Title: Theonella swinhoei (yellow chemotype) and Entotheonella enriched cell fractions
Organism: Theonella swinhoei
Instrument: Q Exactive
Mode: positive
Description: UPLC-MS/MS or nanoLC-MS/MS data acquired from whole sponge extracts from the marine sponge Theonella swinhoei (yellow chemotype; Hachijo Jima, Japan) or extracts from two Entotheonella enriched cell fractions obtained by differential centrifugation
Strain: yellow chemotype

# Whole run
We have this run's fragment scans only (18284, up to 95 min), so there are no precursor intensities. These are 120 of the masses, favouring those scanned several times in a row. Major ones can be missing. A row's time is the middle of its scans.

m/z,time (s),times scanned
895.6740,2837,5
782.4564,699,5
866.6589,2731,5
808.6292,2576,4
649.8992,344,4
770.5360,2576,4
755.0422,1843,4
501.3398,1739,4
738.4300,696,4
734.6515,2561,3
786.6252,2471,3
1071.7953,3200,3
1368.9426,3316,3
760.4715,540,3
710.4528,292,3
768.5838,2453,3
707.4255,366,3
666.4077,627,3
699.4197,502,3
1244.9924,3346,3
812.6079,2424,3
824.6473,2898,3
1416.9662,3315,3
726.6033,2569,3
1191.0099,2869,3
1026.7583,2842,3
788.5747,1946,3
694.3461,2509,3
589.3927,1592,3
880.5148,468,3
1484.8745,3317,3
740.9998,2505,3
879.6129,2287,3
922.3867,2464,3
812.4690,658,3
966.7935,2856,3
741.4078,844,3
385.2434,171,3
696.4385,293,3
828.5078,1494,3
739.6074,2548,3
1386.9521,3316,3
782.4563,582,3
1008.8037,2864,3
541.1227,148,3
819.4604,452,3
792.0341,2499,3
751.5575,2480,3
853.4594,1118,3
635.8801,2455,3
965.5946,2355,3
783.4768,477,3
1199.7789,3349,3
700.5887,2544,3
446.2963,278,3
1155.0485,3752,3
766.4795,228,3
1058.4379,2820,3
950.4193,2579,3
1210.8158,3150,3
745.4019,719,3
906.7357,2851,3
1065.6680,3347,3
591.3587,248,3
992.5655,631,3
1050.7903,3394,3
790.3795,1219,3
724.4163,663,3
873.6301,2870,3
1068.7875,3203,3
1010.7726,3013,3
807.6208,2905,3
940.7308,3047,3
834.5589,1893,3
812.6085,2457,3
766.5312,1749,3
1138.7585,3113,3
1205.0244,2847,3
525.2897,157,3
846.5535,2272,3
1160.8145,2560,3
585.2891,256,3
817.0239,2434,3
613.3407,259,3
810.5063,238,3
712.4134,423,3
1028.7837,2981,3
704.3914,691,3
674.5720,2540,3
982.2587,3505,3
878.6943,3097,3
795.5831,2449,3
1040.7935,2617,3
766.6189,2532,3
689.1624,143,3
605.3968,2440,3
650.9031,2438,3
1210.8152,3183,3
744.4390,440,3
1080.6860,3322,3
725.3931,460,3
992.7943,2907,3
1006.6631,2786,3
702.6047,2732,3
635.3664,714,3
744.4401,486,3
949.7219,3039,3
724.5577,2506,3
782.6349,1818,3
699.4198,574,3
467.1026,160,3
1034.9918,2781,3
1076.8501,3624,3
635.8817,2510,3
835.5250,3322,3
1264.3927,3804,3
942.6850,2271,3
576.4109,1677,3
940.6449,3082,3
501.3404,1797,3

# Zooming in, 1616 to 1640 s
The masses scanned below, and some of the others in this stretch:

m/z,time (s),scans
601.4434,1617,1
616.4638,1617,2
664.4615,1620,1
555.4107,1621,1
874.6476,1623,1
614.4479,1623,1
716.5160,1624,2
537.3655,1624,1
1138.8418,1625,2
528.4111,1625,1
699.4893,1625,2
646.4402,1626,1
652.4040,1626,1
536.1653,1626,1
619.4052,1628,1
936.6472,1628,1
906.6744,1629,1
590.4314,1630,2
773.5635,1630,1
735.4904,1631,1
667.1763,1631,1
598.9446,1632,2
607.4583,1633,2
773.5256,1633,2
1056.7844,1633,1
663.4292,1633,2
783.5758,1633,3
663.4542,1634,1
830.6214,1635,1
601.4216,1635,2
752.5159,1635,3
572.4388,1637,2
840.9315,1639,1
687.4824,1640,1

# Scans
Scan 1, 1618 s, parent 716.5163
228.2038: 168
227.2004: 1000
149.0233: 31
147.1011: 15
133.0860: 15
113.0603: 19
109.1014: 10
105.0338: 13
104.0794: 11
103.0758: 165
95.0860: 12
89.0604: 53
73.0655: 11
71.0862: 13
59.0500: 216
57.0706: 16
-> [M+NH4]+ of C35H70O13; a weak lead is CCCCCCCCCCCC(=O)OCCOCCOCCOCCOCCOCCOCCOCCOCCOCCOCCOC or something close to it.
Assigned peaks: m/z 227.2004 C14H27O2+; m/z 103.0758 C5H11O2+; m/z 89.0604 C4H9O2+; m/z 59.0500 C3H7O+

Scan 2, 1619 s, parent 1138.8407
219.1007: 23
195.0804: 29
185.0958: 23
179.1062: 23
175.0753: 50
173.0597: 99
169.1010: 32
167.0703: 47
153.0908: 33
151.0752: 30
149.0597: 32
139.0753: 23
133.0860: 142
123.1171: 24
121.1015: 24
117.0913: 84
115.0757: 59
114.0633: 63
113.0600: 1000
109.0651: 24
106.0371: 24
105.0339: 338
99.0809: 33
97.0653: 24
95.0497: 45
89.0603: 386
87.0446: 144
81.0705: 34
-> Fragments with one fitting formula: 89.0603 C4H9O2+, 87.0446 C4H7O2+.

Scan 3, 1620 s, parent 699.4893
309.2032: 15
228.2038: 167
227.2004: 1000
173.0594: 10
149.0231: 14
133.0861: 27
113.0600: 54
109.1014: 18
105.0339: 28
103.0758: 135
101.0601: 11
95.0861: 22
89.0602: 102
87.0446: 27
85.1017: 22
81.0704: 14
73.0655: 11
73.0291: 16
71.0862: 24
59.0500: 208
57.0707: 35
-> [M+H]+ of C35H70O13; a weak lead is CCCCCCCCCCCC(=O)OCCOCCOCCOCCOCCOCCOCCOCCOCCOCCOCCOC or something close to it.
Assigned peaks: m/z 227.2004 C14H27O2+; m/z 113.0600 C6H9O2+; m/z 103.0758 C5H11O2+; m/z 89.0602 C4H9O2+; m/z 59.0500 C3H7O+

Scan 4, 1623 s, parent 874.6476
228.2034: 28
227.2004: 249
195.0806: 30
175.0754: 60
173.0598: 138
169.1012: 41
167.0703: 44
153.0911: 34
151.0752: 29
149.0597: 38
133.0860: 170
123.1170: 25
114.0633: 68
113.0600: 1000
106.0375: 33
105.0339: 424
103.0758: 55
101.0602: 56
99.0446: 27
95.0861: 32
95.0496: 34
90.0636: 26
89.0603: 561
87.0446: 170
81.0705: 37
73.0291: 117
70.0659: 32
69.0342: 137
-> Best ion formula, uncertain: C44H92NO15+. The call may need more than this one scan.
Assigned peaks: m/z 227.2004 C14H27O2+; m/z 175.0754 C11H11O2+; m/z 169.1012 C13H13+; m/z 167.0703 C9H11O3+; m/z 113.0600 C6H9O2+; m/z 105.0339 C7H5O+; m/z 103.0758 C5H11O2+; m/z 101.0602 C5H9O2+; m/z 89.0603 C4H9O2+; m/z 87.0446 C4H7O2+; m/z 73.0291 C3H5O2+; m/z 69.0342 C4H5O+
Chance of each structure for C44H88O15 [M+NH4]+: CCCCCCCCCCCCCCCCCC(=O)OCCOCCOCCOCCOCCOCCOCCOCCOCCOCCOCCOCCOCCO (in silico) 0.10; not listed 0.90

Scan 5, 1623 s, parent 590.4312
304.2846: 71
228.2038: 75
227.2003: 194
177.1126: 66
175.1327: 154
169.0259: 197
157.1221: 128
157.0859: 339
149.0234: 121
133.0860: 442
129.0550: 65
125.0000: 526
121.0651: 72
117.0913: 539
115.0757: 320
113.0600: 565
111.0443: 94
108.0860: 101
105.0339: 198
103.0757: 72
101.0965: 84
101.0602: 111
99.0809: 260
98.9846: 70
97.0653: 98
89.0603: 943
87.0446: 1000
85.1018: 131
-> Fragments with one fitting formula: 89.0603 C4H9O2+, 87.0446 C4H7O2+, 85.1018 C6H13+.

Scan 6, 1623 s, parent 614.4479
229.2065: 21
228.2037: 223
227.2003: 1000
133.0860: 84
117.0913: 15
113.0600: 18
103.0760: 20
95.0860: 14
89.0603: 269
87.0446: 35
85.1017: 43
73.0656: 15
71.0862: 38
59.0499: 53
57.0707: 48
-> [M+NH4]+ of C30H60O11; a weak lead is CCCCCCCCCCCC(=O)OCCOCCOCCOCCOCCOCCOCCOCCOCCO or something close to it. Likely class: Fatty Acyls.
Assigned peaks: m/z 227.2003 C14H27O2+; m/z 89.0603 C4H9O2+; m/z 85.1017 C6H13+; m/z 59.0499 C3H7O+; m/z 57.0707 C4H9+
Chance of each structure for C30H60O11 [M+NH4]+: CCCCCCCCCCCC(=O)OCCOCCOCCOCCOCCOCCOCCOCCOCCO 0.37; not listed 0.63

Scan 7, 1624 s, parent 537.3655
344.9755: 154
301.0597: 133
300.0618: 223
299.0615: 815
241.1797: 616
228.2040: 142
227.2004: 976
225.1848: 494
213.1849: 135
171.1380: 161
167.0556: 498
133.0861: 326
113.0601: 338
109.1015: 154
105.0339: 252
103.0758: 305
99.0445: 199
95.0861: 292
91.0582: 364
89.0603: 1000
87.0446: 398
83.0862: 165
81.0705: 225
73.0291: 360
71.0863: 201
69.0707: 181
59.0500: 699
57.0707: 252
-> Fragments with one fitting formula: 89.0603 C4H9O2+, 87.0446 C4H7O2+, 83.0862 C6H11+, 81.0705 C6H9+, 73.0291 C3H5O2+, 71.0863 C5H11+, 69.0707 C5H9+, 59.0500 C3H7O+, 57.0707 C4H9+.

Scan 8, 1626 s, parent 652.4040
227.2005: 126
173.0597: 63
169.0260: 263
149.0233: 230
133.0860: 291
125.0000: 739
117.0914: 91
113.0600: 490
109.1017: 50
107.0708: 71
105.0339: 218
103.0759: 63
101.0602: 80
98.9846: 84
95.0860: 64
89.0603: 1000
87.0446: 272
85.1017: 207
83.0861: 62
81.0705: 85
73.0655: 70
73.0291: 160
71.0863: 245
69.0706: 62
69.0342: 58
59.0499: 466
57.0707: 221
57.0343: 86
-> Best ion formula, uncertain: C30H63KNO11+. Another ion of the same compound would help confirm this.
Assigned peaks: m/z 227.2005 C14H27O2+; m/z 169.0260 C6H10KO3+; m/z 125.0000 C4H6KO2+; m/z 117.0914 C6H13O2+; m/z 113.0600 C6H9O2+; m/z 109.1017 C8H13+; m/z 107.0708 C4H11O3+; m/z 105.0339 C7H5O+; m/z 103.0759 C5H11O2+; m/z 101.0602 C5H9O2+; m/z 98.9846 C2H4KO2+; m/z 95.0860 C7H11+; m/z 89.0603 C4H9O2+; m/z 87.0446 C4H7O2+; m/z 85.1017 C6H13+; m/z 83.0861 C6H11+; m/z 81.0705 C6H9+; m/z 73.0655 C4H9O+; m/z 73.0291 C3H5O2+; m/z 71.0863 C5H11+; m/z 69.0706 C5H9+; m/z 69.0342 C4H5O+; m/z 59.0499 C3H7O+; m/z 57.0707 C4H9+; m/z 57.0343 C3H5O+

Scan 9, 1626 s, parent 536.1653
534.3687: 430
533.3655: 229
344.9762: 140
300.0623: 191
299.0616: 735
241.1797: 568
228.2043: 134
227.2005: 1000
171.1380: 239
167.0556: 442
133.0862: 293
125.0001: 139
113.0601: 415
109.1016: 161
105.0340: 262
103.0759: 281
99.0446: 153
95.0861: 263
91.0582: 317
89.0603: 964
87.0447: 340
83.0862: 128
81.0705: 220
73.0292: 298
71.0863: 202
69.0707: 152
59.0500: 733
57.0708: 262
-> Likely siloxane background ion. This scan alone may not settle the call.

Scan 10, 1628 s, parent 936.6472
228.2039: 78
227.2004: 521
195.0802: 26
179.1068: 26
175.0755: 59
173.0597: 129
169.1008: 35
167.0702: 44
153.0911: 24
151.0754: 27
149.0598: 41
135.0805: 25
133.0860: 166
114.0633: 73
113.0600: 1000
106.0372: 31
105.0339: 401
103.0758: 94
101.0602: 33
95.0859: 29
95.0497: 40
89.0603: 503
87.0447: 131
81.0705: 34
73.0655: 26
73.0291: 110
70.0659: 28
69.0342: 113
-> Fragments with one fitting formula: 89.0603 C4H9O2+, 87.0447 C4H7O2+, 73.0291 C3H5O2+.

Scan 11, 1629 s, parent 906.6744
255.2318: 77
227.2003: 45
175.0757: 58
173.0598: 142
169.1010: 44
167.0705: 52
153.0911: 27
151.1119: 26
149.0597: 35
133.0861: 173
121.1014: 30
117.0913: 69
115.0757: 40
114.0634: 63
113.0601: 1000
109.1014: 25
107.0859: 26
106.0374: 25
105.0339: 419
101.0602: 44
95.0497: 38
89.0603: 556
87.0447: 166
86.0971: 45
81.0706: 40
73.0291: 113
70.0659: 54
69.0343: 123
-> Fragments with one fitting formula: 89.0603 C4H9O2+, 87.0447 C4H7O2+, 73.0291 C3H5O2+, 70.0659 C4H8N+.

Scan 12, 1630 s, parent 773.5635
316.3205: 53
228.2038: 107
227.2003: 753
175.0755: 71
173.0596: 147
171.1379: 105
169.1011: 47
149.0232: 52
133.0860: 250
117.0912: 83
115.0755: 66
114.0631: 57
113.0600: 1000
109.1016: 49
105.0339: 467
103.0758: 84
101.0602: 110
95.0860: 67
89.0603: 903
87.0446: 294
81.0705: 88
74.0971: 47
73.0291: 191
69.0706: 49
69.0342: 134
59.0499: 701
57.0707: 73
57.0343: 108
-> Fragments with one fitting formula: 89.0603 C4H9O2+, 87.0446 C4H7O2+, 81.0705 C6H9+, 73.0291 C3H5O2+, 59.0499 C3H7O+, 57.0707 C4H9+, 57.0343 C3H5O+.

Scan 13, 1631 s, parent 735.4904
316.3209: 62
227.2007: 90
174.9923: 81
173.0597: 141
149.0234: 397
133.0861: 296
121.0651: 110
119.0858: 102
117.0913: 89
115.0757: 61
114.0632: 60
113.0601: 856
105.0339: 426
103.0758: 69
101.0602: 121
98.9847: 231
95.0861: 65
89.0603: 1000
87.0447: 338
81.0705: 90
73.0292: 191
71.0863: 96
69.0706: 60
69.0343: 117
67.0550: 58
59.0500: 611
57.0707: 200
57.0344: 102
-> Ranked ion formulas (unconfirmed): C38H71O13+ 0.19. Fragments with one fitting formula: 89.0603 C4H9O2+, 87.0447 C4H7O2+, 81.0705 C6H9+, 73.0292 C3H5O2+, 71.0863 C5H11+, 69.0706 C5H9+, 67.0550 C5H7+, 59.0500 C3H7O+, 57.0707 C4H9+, 57.0344 C3H5O+.

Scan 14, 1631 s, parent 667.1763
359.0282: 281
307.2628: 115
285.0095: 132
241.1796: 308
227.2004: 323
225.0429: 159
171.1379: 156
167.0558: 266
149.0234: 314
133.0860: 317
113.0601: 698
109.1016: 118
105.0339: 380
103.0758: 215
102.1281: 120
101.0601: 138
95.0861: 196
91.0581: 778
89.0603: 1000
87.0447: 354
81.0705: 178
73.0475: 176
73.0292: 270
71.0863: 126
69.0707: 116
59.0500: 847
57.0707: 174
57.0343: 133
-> Fragments with one fitting formula: 102.1281 C6H16N+, 89.0603 C4H9O2+, 87.0447 C4H7O2+, 81.0705 C6H9+, 73.0292 C3H5O2+, 71.0863 C5H11+, 69.0707 C5H9+, 59.0500 C3H7O+, 57.0707 C4H9+, 57.0343 C3H5O+.

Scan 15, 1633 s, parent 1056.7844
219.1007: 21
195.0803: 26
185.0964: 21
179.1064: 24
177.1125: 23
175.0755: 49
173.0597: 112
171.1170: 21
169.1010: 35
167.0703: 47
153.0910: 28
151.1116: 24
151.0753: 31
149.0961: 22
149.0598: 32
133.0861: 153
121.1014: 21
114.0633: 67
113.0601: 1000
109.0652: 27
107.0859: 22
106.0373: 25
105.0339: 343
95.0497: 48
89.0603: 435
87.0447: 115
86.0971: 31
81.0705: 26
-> Fragments with one fitting formula: 89.0603 C4H9O2+, 87.0447 C4H7O2+.

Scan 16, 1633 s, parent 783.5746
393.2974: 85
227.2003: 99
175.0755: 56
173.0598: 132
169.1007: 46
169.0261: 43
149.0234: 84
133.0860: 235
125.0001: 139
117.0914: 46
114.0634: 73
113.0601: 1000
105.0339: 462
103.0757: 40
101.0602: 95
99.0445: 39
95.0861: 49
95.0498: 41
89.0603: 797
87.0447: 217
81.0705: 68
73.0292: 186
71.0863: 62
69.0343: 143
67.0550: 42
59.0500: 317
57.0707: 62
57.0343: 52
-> Fragments with one fitting formula: 89.0603 C4H9O2+, 87.0447 C4H7O2+, 81.0705 C6H9+, 73.0292 C3H5O2+, 71.0863 C5H11+, 59.0500 C3H7O+, 57.0707 C4H9+, 57.0343 C3H5O+.

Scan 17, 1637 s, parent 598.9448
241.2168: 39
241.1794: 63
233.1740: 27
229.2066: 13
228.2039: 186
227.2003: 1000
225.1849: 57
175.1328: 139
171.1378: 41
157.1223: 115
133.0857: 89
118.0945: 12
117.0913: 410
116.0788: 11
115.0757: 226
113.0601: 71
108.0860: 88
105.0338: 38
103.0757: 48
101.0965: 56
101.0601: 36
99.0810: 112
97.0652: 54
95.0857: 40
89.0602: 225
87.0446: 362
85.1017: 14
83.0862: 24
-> Fragments with one fitting formula: 89.0602 C4H9O2+, 87.0446 C4H7O2+.

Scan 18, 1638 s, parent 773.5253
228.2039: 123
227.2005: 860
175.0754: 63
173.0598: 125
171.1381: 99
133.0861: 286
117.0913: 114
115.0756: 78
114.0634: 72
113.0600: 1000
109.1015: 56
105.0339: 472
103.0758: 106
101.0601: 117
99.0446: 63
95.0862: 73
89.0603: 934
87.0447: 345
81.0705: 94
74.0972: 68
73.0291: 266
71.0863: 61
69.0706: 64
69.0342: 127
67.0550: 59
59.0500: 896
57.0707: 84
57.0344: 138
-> Fragments with one fitting formula: 95.0862 C7H11+, 89.0603 C4H9O2+, 87.0447 C4H7O2+, 81.0705 C6H9+, 74.0972 C4H12N+, 73.0291 C3H5O2+, 71.0863 C5H11+, 69.0706 C5H9+, 67.0550 C5H7+, 59.0500 C3H7O+, 57.0707 C4H9+, 57.0344 C3H5O+.

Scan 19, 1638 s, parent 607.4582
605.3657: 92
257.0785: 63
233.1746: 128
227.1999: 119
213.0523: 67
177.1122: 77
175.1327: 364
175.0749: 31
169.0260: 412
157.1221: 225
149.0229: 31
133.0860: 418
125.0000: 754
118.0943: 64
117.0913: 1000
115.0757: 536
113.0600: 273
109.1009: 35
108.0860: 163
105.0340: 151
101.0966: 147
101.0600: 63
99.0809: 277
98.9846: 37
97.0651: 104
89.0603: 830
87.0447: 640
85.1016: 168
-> Fragments with one fitting formula: 89.0603 C4H9O2+, 87.0447 C4H7O2+, 85.1016 C6H13+.

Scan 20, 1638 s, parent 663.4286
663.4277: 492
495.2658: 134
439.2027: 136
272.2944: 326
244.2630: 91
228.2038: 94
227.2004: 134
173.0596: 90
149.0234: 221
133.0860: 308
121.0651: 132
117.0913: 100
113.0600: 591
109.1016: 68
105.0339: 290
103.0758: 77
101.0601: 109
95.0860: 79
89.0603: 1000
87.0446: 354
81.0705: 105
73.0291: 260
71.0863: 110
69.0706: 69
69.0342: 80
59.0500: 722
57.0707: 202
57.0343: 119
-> Fragments with one fitting formula: 89.0603 C4H9O2+, 87.0446 C4H7O2+, 81.0705 C6H9+, 73.0291 C3H5O2+, 71.0863 C5H11+, 69.0706 C5H9+, 59.0500 C3H7O+, 57.0707 C4H9+, 57.0343 C3H5O+.

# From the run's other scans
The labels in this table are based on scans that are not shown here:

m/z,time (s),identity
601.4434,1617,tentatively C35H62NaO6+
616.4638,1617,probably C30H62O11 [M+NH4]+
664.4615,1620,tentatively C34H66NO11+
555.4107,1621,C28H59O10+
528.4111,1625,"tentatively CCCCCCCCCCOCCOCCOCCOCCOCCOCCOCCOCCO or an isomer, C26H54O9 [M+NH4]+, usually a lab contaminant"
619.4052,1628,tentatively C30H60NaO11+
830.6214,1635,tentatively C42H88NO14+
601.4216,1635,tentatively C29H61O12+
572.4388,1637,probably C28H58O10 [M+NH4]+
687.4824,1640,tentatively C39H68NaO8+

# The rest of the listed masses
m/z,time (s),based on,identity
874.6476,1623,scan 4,tentatively C44H92NO15+
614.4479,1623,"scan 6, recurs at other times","tentatively CCCCCCCCCCCC(=O)OCCOCCOCCOCCOCCOCCOCCOCCOCCO or an isomer, C30H60O11 [M+NH4]+, usually a lab contaminant (perhaps background, or a peak's tail)"
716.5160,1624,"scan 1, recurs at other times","tentatively CCCCCCCCCCCC(=O)OCCOCCOCCOCCOCCOCCOCCOCCOCCOCCOCCOC or an isomer, C35H70O13 [M+NH4]+, usually a lab contaminant (perhaps background, or a peak's tail)"
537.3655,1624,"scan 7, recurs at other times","unassigned (perhaps background, or a peak's tail)"
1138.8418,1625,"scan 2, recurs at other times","unassigned (perhaps background, or a peak's tail)"
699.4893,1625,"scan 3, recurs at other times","tentatively CCCCCCCCCCCC(=O)OCCOCCOCCOCCOCCOCCOCCOCCOCCOCCOCCOC or an isomer, C35H70O13 [M+H]+, usually a lab contaminant (perhaps background, or a peak's tail)"
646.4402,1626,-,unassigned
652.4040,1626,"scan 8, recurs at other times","tentatively C30H63KNO11+ (perhaps background, or a peak's tail)"
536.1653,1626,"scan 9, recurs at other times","probably a siloxane background ion (perhaps background, or a peak's tail)"
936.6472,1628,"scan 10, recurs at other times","unassigned (perhaps background, or a peak's tail)"
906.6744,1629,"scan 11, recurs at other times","unassigned (perhaps background, or a peak's tail)"
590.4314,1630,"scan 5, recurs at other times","unassigned (perhaps background, or a peak's tail)"
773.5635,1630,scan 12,unassigned
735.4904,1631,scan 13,unassigned
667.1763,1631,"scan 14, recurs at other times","unassigned (perhaps background, or a peak's tail)"
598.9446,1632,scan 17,unassigned
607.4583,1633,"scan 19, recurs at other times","unassigned (perhaps background, or a peak's tail)"
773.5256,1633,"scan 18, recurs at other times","unassigned (perhaps background, or a peak's tail)"
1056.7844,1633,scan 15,unassigned
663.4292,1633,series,"likely an ethoxylated polymer, in a series with steps of C2H4O"
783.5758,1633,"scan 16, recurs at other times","unassigned (perhaps background, or a peak's tail)"
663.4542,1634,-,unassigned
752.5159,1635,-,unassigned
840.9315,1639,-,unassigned